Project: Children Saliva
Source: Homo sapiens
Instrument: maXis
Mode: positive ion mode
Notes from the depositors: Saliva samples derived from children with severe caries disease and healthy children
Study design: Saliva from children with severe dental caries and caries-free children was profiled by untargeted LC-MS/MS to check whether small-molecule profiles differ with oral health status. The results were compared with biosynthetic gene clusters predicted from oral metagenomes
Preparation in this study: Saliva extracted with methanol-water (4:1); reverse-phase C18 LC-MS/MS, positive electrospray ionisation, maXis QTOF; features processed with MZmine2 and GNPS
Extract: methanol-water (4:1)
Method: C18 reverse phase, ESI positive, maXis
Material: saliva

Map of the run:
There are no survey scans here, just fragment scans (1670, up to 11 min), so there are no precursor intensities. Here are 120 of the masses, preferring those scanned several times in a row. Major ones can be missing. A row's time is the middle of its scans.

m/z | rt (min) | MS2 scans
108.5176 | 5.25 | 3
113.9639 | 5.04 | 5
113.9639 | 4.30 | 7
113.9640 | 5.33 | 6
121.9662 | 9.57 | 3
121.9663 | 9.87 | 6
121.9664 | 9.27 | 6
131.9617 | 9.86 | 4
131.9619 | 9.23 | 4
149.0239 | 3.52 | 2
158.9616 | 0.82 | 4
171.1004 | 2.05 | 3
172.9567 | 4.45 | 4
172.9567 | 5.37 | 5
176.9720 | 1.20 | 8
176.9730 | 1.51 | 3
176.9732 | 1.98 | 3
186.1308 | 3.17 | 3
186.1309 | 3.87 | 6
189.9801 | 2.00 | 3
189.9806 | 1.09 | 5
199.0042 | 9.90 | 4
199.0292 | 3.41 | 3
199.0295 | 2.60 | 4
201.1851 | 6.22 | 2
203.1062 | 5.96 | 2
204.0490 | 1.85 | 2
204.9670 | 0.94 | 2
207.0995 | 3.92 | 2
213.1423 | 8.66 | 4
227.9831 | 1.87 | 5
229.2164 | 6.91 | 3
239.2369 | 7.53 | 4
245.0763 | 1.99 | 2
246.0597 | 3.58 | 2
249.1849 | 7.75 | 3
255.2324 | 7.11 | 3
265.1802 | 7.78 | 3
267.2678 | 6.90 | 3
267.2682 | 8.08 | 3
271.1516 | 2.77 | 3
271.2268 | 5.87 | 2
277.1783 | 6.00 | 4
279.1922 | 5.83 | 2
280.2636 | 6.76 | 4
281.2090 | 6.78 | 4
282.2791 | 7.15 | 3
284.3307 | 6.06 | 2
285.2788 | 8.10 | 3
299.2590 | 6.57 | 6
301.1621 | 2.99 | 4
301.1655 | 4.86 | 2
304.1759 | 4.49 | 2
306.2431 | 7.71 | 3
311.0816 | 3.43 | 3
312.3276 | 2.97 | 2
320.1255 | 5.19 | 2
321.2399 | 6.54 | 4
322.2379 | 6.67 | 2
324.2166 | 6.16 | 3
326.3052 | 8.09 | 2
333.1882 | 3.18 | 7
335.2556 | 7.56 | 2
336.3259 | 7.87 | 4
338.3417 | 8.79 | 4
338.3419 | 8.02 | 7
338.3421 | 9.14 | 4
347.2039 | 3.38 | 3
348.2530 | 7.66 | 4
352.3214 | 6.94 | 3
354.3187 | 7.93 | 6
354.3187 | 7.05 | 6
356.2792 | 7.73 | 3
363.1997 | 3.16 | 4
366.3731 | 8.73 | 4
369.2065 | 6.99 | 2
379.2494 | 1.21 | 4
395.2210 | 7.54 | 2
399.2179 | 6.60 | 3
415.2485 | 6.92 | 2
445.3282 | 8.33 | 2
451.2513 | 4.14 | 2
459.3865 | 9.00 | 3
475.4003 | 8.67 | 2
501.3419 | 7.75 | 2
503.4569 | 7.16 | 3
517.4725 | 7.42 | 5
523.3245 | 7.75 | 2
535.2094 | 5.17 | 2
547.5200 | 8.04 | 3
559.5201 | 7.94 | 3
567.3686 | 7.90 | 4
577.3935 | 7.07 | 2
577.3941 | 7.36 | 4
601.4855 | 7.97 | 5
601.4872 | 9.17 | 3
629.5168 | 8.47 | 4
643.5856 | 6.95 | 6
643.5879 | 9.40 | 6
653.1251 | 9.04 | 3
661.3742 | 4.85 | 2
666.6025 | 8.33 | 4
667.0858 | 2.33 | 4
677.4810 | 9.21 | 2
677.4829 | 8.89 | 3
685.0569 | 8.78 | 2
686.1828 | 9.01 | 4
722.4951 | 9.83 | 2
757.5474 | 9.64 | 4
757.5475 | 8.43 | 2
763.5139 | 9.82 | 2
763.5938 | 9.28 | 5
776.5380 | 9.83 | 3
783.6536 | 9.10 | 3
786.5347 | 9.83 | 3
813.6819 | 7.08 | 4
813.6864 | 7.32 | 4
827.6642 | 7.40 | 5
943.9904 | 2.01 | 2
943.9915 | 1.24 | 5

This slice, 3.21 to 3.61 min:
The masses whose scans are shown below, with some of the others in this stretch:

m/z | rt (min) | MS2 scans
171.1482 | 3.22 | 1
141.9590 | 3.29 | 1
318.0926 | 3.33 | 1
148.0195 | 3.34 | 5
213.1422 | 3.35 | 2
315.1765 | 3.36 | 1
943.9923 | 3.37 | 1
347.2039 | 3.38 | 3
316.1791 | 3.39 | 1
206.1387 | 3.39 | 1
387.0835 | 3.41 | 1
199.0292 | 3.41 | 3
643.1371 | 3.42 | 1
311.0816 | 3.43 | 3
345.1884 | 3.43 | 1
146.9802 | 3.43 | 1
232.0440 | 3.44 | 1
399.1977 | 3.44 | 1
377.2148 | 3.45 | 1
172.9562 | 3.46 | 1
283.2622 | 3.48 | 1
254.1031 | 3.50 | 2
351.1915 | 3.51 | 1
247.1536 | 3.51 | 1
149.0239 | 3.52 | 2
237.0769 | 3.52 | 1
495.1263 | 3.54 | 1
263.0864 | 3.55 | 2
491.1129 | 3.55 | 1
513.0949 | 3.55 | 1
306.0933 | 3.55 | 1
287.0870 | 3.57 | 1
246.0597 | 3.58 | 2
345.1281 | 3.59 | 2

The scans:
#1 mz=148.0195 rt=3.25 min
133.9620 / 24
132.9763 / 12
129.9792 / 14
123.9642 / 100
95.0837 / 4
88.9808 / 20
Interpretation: Reads as inorganic or metal-containing ion. (p = 0.80)

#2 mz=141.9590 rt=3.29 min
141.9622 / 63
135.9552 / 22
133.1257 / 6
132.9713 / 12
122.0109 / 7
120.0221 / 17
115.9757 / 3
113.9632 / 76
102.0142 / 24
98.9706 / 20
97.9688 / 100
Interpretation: Reads as inorganic or metal-containing ion. (p = 0.80)

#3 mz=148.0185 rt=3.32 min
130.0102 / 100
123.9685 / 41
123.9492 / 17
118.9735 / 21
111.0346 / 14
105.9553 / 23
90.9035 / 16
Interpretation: Reads as inorganic or metal-containing ion. A better scan would help confirm this. (p = 0.77)

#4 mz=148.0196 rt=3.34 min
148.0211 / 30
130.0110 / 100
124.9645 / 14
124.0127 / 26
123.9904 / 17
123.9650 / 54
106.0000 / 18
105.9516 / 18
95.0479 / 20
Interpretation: Reads as inorganic or metal-containing ion. A better scan would help confirm this. (p = 0.75)

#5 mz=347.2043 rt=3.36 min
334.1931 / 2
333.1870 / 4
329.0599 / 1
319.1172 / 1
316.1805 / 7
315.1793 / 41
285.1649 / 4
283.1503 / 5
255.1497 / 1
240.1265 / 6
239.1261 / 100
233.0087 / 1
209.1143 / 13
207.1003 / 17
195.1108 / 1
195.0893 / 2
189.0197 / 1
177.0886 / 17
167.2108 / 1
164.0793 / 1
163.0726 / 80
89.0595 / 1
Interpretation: [M+H]+ of C13H26N6O5; best candidate, uncertain: COCNc1nc(N(COC)COC)nc(N(COC)COC)n1. (p = 0.68). Likely class: Triazines.
Peak formulas, by exact mass: 163.0726 C6H7N6+ | 177.0886 C7H9N6+ | 209.1143 C7H17N2O5+ (loss of C6H10N4) | 239.1261 C11H17N3O3+• | 283.1503 C11H19N6O3+ | 285.1649 C11H21N6O3+ (loss of C2H6O2) | 315.1793 C12H23N6O4+ (loss of CH4O)
Candidates for C13H26N6O5 [M+H]+, with the chance of each: 0.68 COCNc1nc(N(COC)COC)nc(N(COC)COC)n1 | 0.32 other

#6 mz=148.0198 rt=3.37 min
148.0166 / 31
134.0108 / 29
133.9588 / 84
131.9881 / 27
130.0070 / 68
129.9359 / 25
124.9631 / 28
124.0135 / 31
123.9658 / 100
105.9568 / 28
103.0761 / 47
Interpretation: Reads as inorganic or metal-containing ion. (p = 0.80)

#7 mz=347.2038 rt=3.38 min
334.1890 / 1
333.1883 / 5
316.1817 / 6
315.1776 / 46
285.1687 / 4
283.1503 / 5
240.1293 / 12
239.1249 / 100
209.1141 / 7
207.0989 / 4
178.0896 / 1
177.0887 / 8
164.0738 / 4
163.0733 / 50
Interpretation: [M+H]+ of C13H26N6O5; best candidate, uncertain: COCNc1nc(N(COC)COC)nc(N(COC)COC)n1. (p = 0.68). Likely class: Triazines.
Peak formulas, by exact mass: 163.0733 C6H7N6+ | 177.0887 C7H9N6+ | 207.0989 C7H15N2O5+ (loss of C6H12N4) | 209.1141 C7H17N2O5+ (loss of C6H10N4) | 239.1249 C11H17N3O3+• | 283.1503 C11H19N6O3+ | 315.1776 C12H23N6O4+ (loss of CH4O) | 333.1883 C12H25N6O5+ (loss of CH2)
Candidates for C13H26N6O5 [M+H]+, with the chance of each: 0.68 COCNc1nc(N(COC)COC)nc(N(COC)COC)n1 | 0.32 other

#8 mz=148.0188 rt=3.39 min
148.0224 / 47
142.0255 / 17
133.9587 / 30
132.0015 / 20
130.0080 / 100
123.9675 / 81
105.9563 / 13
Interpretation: Reads as inorganic or metal-containing ion. (p = 0.80)

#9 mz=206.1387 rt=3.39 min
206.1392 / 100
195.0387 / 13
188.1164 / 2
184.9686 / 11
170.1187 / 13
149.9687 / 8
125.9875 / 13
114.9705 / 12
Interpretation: Ion formula probably C9H20NO4+. A better scan would help confirm this.

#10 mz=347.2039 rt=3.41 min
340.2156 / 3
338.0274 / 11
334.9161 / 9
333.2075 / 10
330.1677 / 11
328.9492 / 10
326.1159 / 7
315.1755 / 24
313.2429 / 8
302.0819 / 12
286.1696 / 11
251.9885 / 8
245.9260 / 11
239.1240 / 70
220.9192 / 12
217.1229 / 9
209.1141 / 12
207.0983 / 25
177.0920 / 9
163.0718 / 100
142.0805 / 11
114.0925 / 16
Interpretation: Ion formula probably C13H27N6O5+.

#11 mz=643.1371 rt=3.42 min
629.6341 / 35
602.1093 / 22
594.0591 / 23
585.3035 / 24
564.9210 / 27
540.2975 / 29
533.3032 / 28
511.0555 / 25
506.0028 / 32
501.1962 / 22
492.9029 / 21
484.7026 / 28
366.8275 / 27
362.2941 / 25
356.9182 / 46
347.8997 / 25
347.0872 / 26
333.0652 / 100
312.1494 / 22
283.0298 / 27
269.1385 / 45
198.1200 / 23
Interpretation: Ion formula probably C24H28N8NaO8S2+. A better scan would help confirm this.

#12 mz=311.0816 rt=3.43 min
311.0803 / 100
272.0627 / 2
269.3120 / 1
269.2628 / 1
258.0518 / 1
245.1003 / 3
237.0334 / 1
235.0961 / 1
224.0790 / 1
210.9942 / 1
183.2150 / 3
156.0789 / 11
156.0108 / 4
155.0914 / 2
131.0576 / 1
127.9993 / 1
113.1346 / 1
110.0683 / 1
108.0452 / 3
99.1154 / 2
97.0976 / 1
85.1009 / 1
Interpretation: [M+H]+ of C12H14N4O4S; best candidate, uncertain: Sulfadimethoxine, COc1cc(NS(=O)(=O)c2ccc(N)cc2)nc(OC)n1. (p = 0.56). Likely class: Benzene and substituted derivatives.
Peak formulas, by exact mass: 108.0452 C6H6NO+ | 156.0108 C6H6NO2S+ (loss of C6H9N3O2) | 237.0334 C10H9N2O3S+ (loss of C2H6N2O) | 311.0803 C12H15N4O4S+ precursor
Candidates for C12H14N4O4S [M+H]+, with the chance of each: 0.56 Sulfadimethoxine, COc1cc(NS(=O)(=O)c2ccc(N)cc2)nc(OC)n1 | 0.13 Sulfadoxine, COc1ncnc(NS(=O)(=O)c2ccc(N)cc2)c1OC | 0.08 sulphamoprine, COc1cc(OC)nc(NS(=O)(=O)c2ccc(N)cc2)n1 | 0.23 other

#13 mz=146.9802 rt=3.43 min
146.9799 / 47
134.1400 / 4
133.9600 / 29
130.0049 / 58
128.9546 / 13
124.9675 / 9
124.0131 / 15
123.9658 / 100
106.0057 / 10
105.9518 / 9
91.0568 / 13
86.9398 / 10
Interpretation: Reads as inorganic or metal-containing ion. (p = 0.80)

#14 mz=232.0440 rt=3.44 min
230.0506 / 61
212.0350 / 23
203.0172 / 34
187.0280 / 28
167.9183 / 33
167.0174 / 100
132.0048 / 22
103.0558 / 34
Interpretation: The ion is C9H11FNO3S+. (p = 0.97). Likely class: Benzene and substituted derivatives. A better scan would help confirm this.
Peak formulas, by exact mass: 103.0558 C5H8FO+ (loss of C4H3NO2S) | 167.0174 C5H8FO3S+ (loss of C4H3N) | 203.0172 C8H8FO3S+ (loss of CH3N)

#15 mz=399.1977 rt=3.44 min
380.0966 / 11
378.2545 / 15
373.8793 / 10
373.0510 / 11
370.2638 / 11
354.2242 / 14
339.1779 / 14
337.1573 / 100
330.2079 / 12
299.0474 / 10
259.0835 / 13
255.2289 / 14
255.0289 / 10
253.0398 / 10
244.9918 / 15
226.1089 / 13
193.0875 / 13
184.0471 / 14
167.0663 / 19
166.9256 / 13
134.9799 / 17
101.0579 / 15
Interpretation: Likely COCN(CO)c1nc(N(COC)COC)nc(N(COC)COC)n1 (C14H28N6O6, [M+Na]+). (p = 0.73). Likely class: Organonitrogen compounds. Another ion of the same compound would help confirm this.
Peak formulas, by exact mass: 134.9799 C3N2NaO3+ | 226.1089 C12H12N5+ | 337.1573 C12H22N6NaO4+ (loss of C2H6O2) | 339.1779 C14H23N6O4+

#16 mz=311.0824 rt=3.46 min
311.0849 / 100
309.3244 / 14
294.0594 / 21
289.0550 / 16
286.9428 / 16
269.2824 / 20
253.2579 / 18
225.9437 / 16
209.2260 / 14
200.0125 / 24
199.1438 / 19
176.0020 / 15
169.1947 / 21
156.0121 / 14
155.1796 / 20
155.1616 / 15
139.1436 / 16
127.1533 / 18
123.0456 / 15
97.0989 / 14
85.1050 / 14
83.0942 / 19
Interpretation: No confident match or formula.

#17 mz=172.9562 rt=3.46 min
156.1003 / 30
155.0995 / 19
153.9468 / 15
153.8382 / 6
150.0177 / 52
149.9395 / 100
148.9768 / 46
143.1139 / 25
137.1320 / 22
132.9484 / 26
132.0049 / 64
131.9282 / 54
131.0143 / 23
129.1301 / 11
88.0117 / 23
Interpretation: Reads as inorganic or metal-containing ion. A better scan would help confirm this. (p = 0.78)

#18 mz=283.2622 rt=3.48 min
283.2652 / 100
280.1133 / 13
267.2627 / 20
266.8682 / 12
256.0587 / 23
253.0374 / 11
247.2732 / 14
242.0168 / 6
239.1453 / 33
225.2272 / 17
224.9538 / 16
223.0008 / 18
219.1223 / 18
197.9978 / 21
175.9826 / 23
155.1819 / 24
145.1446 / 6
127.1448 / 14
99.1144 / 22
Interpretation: Ion formula probably C18H35O2+. A better scan would help confirm this. Much of the strong signal is not assigned to this ion.

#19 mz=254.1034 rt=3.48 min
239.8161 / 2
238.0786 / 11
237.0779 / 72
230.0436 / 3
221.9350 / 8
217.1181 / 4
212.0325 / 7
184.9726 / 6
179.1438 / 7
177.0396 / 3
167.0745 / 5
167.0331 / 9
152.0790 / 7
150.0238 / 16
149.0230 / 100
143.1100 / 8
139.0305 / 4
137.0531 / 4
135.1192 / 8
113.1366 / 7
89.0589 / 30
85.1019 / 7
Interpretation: Ion formula probably C12H16NO5+. A better scan would help confirm this. (p = 0.76).
Peak formulas, by exact mass: 85.1019 C6H13+ (loss of C6H3NO5) | 89.0589 C4H9O2+ (loss of C8H7NO3) | 149.0230 C8H5O3+ (loss of C4H11NO2) | 167.0331 C8H7O4+ (loss of C4H9NO)

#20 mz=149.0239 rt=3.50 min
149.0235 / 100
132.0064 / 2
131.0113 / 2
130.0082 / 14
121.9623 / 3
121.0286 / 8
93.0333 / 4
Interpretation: The ion is C8H5O3+.

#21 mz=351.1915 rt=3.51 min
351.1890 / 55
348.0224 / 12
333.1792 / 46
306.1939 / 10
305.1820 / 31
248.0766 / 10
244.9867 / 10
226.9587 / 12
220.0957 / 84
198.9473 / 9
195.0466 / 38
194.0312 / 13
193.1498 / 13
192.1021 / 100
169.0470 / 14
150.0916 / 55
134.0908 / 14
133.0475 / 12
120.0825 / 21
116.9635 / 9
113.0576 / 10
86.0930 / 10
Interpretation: Ion C18H27N2O5+, likely [M+H]+ of C18H26N2O5; structure open. (p = 0.88).
Peak formulas, by exact mass: 150.0916 C9H12NO+ | 192.1021 C11H14NO2+ (loss of C7H13NO3) | 194.0312 C8H6N2O4+• | 220.0957 C12H14NO3+ (loss of C6H13NO2) | 333.1792 C18H25N2O4+ (loss of H2O) | 351.1890 C18H27N2O5+ precursor

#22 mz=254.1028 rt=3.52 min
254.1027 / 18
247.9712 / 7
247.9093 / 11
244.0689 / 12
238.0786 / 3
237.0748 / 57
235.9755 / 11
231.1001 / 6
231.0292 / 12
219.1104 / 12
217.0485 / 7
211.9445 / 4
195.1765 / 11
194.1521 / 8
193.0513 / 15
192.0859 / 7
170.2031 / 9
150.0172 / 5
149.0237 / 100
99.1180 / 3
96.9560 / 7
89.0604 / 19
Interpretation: Ion formula probably C12H16NO5+. (p = 0.77).
Peak formulas, by exact mass: 89.0604 C4H9O2+ (loss of C8H7NO3) | 149.0237 C8H5O3+ (loss of C4H11NO2) | 237.0748 C12H13O5+ (loss of NH3) | 254.1027 C12H16NO5+ precursor

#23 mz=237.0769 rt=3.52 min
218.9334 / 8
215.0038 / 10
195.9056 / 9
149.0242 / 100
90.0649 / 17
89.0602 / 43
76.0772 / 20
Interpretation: Ion C12H13O5+, likely [M+H]+ of C12H12O5; structure open. A better scan would help confirm this. (p = 0.82).
Peak formulas, by exact mass: 89.0602 C4H9O2+ (loss of C8H4O3) | 149.0242 C8H5O3+ (loss of C4H8O2)

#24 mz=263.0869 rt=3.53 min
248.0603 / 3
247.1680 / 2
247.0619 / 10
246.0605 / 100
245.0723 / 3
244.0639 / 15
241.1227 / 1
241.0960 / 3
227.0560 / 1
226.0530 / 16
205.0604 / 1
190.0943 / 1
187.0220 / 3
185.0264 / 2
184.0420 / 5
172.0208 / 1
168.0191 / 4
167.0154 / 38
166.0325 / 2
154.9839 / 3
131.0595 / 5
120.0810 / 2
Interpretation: Likely 4-(2-acetamidoethyl)benzenesulfonyl fluoride, CC(=O)NCCc1ccc(S(=O)(=O)F)cc1 (C10H12FNO3S, [M+NH4]+). (p = 0.74). Likely class: Benzene and substituted derivatives.
Peak formulas, by exact mass: 131.0595 C8H7N2+ | 167.0154 C8H7O2S+ | 184.0420 C8H10NO2S+ (loss of C2H6FNO) | 246.0605 C10H13FNO3S+ (loss of NH3)
Candidates for C10H12FNO3S [M+NH4]+, with the chance of each: 0.74 4-(2-acetamidoethyl)benzenesulfonyl fluoride, CC(=O)NCCc1ccc(S(=O)(=O)F)cc1 | 0.26 other

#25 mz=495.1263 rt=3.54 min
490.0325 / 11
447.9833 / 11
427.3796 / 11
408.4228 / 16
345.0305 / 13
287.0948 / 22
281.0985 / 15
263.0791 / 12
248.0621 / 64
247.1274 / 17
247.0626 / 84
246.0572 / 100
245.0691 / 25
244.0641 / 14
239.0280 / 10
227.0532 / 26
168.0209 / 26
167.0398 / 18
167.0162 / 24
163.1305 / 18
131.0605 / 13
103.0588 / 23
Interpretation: Ion formula probably C24H24NaO10+. A better scan would help confirm this.

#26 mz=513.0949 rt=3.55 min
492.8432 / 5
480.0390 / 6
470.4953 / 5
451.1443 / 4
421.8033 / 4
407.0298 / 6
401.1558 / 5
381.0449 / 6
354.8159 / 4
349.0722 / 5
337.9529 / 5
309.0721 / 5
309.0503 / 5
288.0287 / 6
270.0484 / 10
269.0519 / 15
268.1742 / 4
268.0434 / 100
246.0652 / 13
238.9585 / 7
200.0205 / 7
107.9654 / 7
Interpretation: Elutes with scan 24, and the two masses fit one molecule, C10H12FNO3S, as [M+NH4]+ there and [2M+Na]+ here. The ion is then C20H24F2N2NaO6S2+.

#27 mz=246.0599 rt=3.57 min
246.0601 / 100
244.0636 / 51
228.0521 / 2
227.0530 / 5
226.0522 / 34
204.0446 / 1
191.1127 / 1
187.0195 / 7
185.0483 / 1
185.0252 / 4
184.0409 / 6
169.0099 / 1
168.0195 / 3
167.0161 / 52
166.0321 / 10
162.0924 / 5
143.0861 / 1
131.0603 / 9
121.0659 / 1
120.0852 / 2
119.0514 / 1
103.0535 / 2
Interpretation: Appears at about the same time as scan 24, and together they fit one molecule, C10H12FNO3S, as [M+NH4]+ there and [M+H]+ here. Likely 4-(2-acetamidoethyl)benzenesulfonyl fluoride, CC(=O)NCCc1ccc(S(=O)(=O)F)cc1 (C10H12FNO3S, [M+H]+). (p = 0.71). Likely class: Benzene and substituted derivatives.
Peak formulas, by exact mass: 103.0535 C8H7+ (loss of C2H6FNO3S) | 184.0409 C8H7FNO3+ (loss of C2H6S) | 226.0522 C10H12NO3S+ (loss of HF) | 246.0601 C10H13FNO3S+ precursor
Candidates for C10H12FNO3S [M+H]+, with the chance of each: 0.71 4-(2-acetamidoethyl)benzenesulfonyl fluoride, CC(=O)NCCc1ccc(S(=O)(=O)F)cc1 | 0.29 other

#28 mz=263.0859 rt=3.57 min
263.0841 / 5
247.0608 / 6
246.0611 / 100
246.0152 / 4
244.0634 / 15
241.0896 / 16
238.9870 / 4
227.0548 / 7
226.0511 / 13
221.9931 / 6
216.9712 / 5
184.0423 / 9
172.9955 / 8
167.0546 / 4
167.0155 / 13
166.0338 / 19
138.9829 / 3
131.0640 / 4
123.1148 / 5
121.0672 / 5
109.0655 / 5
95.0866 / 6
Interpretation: The ion is C10H16FN2O3S+. Another ion of the same compound would help confirm this.

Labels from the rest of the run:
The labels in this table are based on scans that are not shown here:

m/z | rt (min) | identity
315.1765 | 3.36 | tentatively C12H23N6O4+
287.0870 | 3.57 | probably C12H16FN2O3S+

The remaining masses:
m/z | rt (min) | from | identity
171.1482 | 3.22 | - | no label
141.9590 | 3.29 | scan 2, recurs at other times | probably an inorganic or metal-containing ion (perhaps background, or a peak's tail)
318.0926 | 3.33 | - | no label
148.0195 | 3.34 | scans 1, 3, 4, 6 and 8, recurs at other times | probably an inorganic or metal-containing ion (perhaps background, or a peak's tail)
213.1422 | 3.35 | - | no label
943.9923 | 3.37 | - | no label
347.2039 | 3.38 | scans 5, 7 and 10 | tentatively COCNc1nc(N(COC)COC)nc(N(COC)COC)n1, C13H26N6O5 [M+H]+, usually a lab contaminant
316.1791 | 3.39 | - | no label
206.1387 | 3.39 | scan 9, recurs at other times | tentatively C9H20NO4+ (perhaps background, or a peak's tail)
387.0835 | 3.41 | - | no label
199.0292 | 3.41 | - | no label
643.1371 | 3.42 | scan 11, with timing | probably [2M+Na]+ of the molecule that gives 311.0816 (tentatively Sulfadimethoxine), often an added standard
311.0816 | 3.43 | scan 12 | tentatively Sulfadimethoxine, C12H14N4O4S [M+H]+, often an added standard
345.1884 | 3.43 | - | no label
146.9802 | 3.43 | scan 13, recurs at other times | probably an inorganic or metal-containing ion (perhaps background, or a peak's tail)
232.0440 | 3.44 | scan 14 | probably C9H11FNO3S+
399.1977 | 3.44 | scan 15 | likely COCN(CO)c1nc(N(COC)COC)nc(N(COC)COC)n1, C14H28N6O6 [M+Na]+, usually a lab contaminant
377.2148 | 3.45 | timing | probably [M+H]+ of the molecule that gives 399.1977 (likely COCN(CO)c1nc(N(COC)COC)nc(N(COC)COC)n1), usually a lab contaminant
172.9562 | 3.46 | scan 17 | probably an inorganic or metal-containing ion
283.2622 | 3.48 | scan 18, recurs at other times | tentatively C18H35O2+ (the spectrum may be mixed) (perhaps background, or a peak's tail)
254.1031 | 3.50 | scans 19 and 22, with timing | probably [M+NH4]+ of the molecule that gives 237.0769 (C12H12O5)
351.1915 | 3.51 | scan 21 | probably C18H26N2O5 [M+H]+
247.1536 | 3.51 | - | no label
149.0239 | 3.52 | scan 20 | probably C8H5O3+
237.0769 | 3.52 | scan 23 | probably C12H12O5 [M+H]+
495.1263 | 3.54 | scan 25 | tentatively C24H24NaO10+
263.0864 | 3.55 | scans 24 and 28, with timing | probably [M+NH4]+ of the molecule that gives 246.0597 (likely 4-(2-acetamidoethyl)benzenesulfonyl fluoride)
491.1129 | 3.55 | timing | probably [2M+H]+ of the molecule that gives 246.0597 (likely 4-(2-acetamidoethyl)benzenesulfonyl fluoride)
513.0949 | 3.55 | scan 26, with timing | probably [2M+Na]+ of the molecule that gives 246.0597 (likely 4-(2-acetamidoethyl)benzenesulfonyl fluoride)
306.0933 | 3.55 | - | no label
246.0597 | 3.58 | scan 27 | likely 4-(2-acetamidoethyl)benzenesulfonyl fluoride, C10H12FNO3S [M+H]+
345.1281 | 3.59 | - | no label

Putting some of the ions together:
- At 3.43 min, 2 masses probably come from one molecule, tentatively Sulfadimethoxine (C12H14N4O4S), often an added standard: 311.0816 [M+H]+ and 643.1371 [2M+Na]+.
- At 3.44 min, 2 masses probably come from one molecule, likely COCN(CO)c1nc(N(COC)COC)nc(N(COC)COC)n1 (C14H28N6O6), usually a lab contaminant: 399.1977 [M+Na]+ and 377.2148 [M+H]+.
- At 3.52 min, 2 masses probably come from one molecule, C12H12O5: 237.0769 [M+H]+ and 254.1031 [M+NH4]+.
- At 3.58 min, 4 masses probably come from one molecule, likely 4-(2-acetamidoethyl)benzenesulfonyl fluoride (C10H12FNO3S): 246.0597 [M+H]+, 263.0864 [M+NH4]+, 491.1129 [2M+H]+ and 513.0949 [2M+Na]+.